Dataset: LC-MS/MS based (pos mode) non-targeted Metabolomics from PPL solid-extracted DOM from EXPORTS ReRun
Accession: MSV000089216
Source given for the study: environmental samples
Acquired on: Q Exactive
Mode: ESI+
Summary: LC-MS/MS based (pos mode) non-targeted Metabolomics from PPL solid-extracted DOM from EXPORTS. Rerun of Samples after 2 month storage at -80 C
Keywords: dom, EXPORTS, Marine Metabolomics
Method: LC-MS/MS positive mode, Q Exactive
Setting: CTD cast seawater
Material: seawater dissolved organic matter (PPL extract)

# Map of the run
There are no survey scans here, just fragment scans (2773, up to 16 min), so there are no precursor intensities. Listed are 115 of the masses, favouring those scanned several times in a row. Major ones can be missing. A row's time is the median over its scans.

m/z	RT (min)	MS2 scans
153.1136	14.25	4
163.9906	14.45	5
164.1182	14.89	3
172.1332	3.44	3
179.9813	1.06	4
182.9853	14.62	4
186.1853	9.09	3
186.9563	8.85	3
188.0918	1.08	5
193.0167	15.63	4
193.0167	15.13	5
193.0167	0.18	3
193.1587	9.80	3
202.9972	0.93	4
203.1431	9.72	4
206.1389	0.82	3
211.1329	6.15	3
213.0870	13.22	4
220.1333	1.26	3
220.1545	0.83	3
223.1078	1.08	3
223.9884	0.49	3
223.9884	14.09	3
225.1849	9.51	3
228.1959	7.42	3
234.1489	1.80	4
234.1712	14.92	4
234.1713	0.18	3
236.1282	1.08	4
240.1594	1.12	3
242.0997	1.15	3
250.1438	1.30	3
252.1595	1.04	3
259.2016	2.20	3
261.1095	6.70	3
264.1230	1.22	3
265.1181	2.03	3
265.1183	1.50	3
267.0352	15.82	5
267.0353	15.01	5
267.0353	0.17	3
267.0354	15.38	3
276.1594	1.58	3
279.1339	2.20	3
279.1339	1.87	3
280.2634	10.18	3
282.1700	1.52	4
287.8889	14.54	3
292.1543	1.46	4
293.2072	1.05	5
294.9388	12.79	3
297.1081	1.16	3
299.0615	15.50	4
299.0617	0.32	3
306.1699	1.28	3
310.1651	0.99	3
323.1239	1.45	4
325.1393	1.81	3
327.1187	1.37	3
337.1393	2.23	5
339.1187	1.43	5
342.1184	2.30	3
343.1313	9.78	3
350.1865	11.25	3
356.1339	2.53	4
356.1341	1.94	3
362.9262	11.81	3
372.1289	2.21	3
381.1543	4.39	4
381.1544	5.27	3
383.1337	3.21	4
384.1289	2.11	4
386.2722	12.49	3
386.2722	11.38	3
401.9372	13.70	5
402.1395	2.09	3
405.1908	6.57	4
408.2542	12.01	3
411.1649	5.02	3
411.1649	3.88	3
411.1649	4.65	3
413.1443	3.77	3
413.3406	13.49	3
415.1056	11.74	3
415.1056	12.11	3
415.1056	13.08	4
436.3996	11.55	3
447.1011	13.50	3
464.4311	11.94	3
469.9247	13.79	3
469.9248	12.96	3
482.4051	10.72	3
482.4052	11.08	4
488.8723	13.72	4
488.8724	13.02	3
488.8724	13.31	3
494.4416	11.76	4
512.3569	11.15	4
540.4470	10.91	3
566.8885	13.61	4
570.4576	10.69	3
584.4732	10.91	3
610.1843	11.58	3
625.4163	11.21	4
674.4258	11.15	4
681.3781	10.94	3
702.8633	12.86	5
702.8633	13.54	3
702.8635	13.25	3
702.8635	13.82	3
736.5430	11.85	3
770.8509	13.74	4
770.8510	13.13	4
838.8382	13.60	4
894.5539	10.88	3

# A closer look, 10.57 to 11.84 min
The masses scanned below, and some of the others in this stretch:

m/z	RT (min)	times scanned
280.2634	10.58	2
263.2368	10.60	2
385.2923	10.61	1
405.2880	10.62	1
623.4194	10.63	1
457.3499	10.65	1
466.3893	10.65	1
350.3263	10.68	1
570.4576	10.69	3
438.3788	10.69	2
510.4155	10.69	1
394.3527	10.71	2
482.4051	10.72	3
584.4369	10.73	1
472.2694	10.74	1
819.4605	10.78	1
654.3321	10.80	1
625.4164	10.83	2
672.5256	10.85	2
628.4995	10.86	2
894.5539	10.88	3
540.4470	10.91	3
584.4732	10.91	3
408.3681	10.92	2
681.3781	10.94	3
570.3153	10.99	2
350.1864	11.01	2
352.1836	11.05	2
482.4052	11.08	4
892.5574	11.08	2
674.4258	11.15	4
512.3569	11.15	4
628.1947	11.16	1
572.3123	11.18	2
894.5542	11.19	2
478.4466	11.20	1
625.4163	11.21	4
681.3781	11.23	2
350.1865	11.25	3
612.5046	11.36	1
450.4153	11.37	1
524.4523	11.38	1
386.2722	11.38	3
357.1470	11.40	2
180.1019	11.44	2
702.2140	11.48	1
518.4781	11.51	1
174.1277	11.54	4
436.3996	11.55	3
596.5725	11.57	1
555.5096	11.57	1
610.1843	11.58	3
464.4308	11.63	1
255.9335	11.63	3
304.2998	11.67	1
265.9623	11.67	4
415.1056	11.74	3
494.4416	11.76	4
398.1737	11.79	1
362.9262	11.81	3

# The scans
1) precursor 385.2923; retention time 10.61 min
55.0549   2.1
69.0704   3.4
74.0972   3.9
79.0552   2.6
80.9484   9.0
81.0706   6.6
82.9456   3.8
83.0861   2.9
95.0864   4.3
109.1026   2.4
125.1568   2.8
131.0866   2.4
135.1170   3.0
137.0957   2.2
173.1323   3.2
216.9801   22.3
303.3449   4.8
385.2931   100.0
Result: Composition C20H42NaO5+; not identified further. This ion alone may not settle the call.

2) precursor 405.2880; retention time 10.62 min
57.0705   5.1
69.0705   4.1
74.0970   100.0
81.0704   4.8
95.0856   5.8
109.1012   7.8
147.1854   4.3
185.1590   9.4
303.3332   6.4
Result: Low-mass fragments fit 109.1012 C8H13+, 95.0856 C7H11+, 74.0970 C4H12N+, 57.0705 C4H9+. No confident formula. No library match.

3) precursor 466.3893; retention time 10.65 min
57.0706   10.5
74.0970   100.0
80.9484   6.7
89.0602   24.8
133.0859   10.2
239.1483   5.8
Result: Best ion formula, uncertain: C28H52NO4+.
Peak assignments: m/z 74.0970 C4H12N+ | m/z 57.0706 C4H9+

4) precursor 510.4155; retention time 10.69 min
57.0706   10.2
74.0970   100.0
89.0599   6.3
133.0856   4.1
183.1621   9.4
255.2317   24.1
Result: Best ion formula, uncertain: C30H56NO5+.
Peak assignments: m/z 255.2317 C16H31O2+ | m/z 57.0706 C4H9+

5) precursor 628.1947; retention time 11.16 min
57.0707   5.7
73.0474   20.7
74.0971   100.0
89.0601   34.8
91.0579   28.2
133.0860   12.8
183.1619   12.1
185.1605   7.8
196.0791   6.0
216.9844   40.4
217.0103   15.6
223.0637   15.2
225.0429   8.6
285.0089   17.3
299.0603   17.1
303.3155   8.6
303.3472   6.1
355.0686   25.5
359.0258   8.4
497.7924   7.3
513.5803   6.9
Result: Reads as siloxane background ion.

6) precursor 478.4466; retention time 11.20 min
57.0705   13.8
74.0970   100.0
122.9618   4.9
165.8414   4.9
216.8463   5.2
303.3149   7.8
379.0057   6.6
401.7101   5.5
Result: Low-mass fragments fit 74.0970 C4H12N+, 57.0705 C4H9+. No confident formula. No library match.

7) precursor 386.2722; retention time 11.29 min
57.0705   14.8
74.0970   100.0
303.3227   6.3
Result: Candidate ion formulas, none certain: C21H40NO3S+, score 0.53. Top candidate: [M+H]+ of C21H39NO3S. Under C21H40NO3S+: fragments: 74.0970 C4H12N+, 57.0705 C4H9+. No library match.

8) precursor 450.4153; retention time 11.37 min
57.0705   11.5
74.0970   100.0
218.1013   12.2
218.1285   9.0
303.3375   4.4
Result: Low-mass fragments fit 74.0970 C4H12N+, 57.0705 C4H9+. No confident formula. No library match.

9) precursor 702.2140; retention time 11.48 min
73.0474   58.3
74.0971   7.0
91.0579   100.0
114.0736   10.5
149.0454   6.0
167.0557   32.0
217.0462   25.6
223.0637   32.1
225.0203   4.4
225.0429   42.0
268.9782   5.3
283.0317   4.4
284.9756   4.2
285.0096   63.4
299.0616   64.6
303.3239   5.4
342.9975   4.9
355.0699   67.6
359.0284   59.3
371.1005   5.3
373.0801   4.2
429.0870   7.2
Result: Reads as siloxane background ion.

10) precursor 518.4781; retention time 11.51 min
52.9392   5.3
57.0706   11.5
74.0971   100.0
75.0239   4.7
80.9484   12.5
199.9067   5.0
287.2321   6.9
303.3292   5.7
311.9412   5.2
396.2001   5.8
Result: Low-mass fragments fit 74.0971 C4H12N+. Candidate ion formulas, none certain: C30H64NO5+, score 0.23. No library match.

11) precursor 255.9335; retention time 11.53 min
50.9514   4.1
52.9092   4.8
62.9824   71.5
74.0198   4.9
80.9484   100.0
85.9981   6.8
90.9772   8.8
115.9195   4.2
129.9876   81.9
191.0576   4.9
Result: Reads as inorganic or metal-containing ion.

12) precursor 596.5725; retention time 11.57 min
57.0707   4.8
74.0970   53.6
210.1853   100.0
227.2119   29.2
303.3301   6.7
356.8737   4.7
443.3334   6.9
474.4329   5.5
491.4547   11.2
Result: Low-mass fragments fit 74.0970 C4H12N+. Candidate ion formulas, none certain: C36H74N3O3+, score 0.17. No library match.

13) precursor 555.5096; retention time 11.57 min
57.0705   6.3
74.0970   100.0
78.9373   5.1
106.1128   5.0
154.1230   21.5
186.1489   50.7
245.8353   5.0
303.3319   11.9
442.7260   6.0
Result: Candidate ion formulas, none certain: C33H67N2O4+, score 0.83. Top candidate: [M+H]+ of C33H66N2O4. Under C33H67N2O4+: assigned product ions: 186.1489 C10H20NO2+, 154.1230 C9H16NO+, 74.0970 C4H12N+, 57.0705 C4H9+. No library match.

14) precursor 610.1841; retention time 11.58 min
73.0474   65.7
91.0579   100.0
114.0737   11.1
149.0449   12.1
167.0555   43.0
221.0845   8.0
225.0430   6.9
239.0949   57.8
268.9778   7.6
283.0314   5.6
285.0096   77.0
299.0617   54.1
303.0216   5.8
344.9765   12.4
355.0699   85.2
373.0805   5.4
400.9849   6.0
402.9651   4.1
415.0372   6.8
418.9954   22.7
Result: Reads as siloxane background ion.

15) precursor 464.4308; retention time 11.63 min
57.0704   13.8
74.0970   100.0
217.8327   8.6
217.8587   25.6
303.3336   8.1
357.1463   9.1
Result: Low-mass fragments fit 74.0970 C4H12N+, 57.0704 C4H9+. No confident formula. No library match.

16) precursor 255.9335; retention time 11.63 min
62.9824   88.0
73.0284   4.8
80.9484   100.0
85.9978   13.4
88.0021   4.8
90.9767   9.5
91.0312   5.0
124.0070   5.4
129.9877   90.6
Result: Reads as inorganic or metal-containing ion.

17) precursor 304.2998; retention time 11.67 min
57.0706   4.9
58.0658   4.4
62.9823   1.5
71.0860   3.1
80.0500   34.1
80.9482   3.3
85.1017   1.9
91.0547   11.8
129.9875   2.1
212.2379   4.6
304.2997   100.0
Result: [M]+ of C21H38N; probably Benzododecinium, CCCCCCCCCCCC[N+](C)(C)Cc1ccccc1 or a near isomer.
Peak assignments: m/z 304.2997 precursor | m/z 212.2379 C14H30N+ (loss of C7H8) | m/z 91.0547 C7H7+ | m/z 85.1017 C6H13+ | m/z 80.0500 C5H6N+ | m/z 71.0860 C5H11+ | m/z 58.0658 C3H8N+ | m/z 57.0706 C4H9+

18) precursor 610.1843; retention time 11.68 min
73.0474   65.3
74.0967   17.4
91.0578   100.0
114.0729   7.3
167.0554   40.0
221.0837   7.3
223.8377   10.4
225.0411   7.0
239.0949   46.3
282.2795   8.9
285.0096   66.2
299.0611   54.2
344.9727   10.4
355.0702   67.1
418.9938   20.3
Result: Reads as siloxane background ion.

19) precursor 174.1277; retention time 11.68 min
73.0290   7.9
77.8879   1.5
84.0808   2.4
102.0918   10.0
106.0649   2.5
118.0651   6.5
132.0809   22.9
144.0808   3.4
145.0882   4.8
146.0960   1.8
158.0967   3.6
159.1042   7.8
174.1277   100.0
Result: [M+H]+ of C12H15N, probably 2,2,4-Trimethyl-1,2-dihydroquinoline, CC1=CC(C)(C)Nc2ccccc21. Likely class: Quinolines and derivatives.
Chance of each structure for C12H15N [M+H]+: 2,2,4-Trimethyl-1,2-dihydroquinoline, CC1=CC(C)(C)Nc2ccccc21, p=0.76 | not listed, p=0.24
Peak assignments: m/z 174.1277 precursor | m/z 159.1042 C11H13N+• | m/z 158.0967 C11H12N+ (loss of CH4) | m/z 146.0960 C10H12N+ (loss of C2H4) | m/z 145.0882 C10H11N+• | m/z 144.0808 C10H10N+ (loss of C2H6) | m/z 132.0809 C9H10N+ (loss of C3H6) | m/z 118.0651 C8H8N+ (loss of C4H8) | m/z 106.0649 C7H8N+ (loss of C5H8) | m/z 84.0808 C5H10N+ (loss of C7H6)

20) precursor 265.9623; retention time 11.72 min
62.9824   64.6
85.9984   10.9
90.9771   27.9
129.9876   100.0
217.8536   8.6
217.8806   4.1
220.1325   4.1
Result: Reads as inorganic or metal-containing ion.

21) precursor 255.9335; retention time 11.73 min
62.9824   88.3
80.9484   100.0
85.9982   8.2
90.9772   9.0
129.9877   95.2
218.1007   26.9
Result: Reads as inorganic or metal-containing ion.

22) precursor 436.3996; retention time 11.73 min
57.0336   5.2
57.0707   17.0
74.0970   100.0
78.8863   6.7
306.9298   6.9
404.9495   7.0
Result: Best ion formula, uncertain: C24H54NO5+. Likely class: Organooxygen compounds. This scan alone may not settle the call.
Peak assignments: m/z 57.0707 C4H9+ | m/z 57.0336 C3H5O+

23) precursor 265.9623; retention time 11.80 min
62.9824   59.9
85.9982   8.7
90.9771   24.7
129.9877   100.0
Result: Reads as inorganic or metal-containing ion.

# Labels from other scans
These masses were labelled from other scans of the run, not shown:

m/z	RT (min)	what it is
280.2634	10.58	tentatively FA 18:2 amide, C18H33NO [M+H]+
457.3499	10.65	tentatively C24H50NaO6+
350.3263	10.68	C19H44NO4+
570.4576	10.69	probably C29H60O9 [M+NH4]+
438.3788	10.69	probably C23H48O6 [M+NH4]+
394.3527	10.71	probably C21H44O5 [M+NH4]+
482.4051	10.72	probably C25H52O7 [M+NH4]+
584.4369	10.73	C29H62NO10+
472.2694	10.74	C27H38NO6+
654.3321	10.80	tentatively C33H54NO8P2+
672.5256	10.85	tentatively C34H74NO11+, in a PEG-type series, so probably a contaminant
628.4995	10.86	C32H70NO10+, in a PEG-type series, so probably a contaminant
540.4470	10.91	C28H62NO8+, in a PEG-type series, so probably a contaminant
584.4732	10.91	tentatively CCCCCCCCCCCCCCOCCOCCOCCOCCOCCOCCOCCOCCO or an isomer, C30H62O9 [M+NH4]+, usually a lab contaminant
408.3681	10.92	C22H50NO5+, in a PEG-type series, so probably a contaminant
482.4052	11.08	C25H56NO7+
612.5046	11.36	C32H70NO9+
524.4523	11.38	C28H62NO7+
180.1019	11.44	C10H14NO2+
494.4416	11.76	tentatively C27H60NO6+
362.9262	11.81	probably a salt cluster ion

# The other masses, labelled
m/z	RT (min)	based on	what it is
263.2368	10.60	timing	probably [M+H-NH3]+ of the molecule that gives 280.2634 (tentatively FA 18:2 amide)
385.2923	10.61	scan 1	probably C20H42NaO5+
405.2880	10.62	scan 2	unknown
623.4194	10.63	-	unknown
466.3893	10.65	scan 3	tentatively C28H52NO4+
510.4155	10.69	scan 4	tentatively C30H56NO5+
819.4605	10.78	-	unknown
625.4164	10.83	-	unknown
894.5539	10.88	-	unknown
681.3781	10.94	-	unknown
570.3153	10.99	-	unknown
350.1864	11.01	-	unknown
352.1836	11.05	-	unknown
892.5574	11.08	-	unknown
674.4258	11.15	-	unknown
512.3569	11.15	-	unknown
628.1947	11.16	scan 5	probably a siloxane background ion
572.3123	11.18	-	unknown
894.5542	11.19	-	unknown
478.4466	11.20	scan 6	unknown
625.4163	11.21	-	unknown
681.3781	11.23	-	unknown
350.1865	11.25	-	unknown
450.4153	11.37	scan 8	unknown
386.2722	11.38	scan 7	unknown
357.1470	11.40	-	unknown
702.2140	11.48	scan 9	probably a siloxane background ion
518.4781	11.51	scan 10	unknown
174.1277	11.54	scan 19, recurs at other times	likely 2,2,4-Trimethyl-1,2-dihydroquinoline, C12H15N [M+H]+, usually a lab contaminant (perhaps background, or a peak's tail)
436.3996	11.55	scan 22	tentatively C24H54NO5+
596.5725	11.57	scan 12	unknown
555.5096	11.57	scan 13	unknown
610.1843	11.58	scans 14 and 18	probably a siloxane background ion
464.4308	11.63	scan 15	unknown
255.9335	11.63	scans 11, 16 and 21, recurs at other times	probably an inorganic or metal-containing ion (perhaps background, or a peak's tail)
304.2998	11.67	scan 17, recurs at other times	likely Benzododecinium or an isomer, C21H38N [M]+, usually a lab contaminant (perhaps background, or a peak's tail)
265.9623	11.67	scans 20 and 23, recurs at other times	probably an inorganic or metal-containing ion (perhaps background, or a peak's tail)
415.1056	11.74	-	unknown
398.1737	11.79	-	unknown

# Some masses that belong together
- At 10.58 min, 2 masses probably come from one molecule, tentatively FA 18:2 amide (C18H33NO): 280.2634 [M+H]+ and 263.2368 [M+H-NH3]+.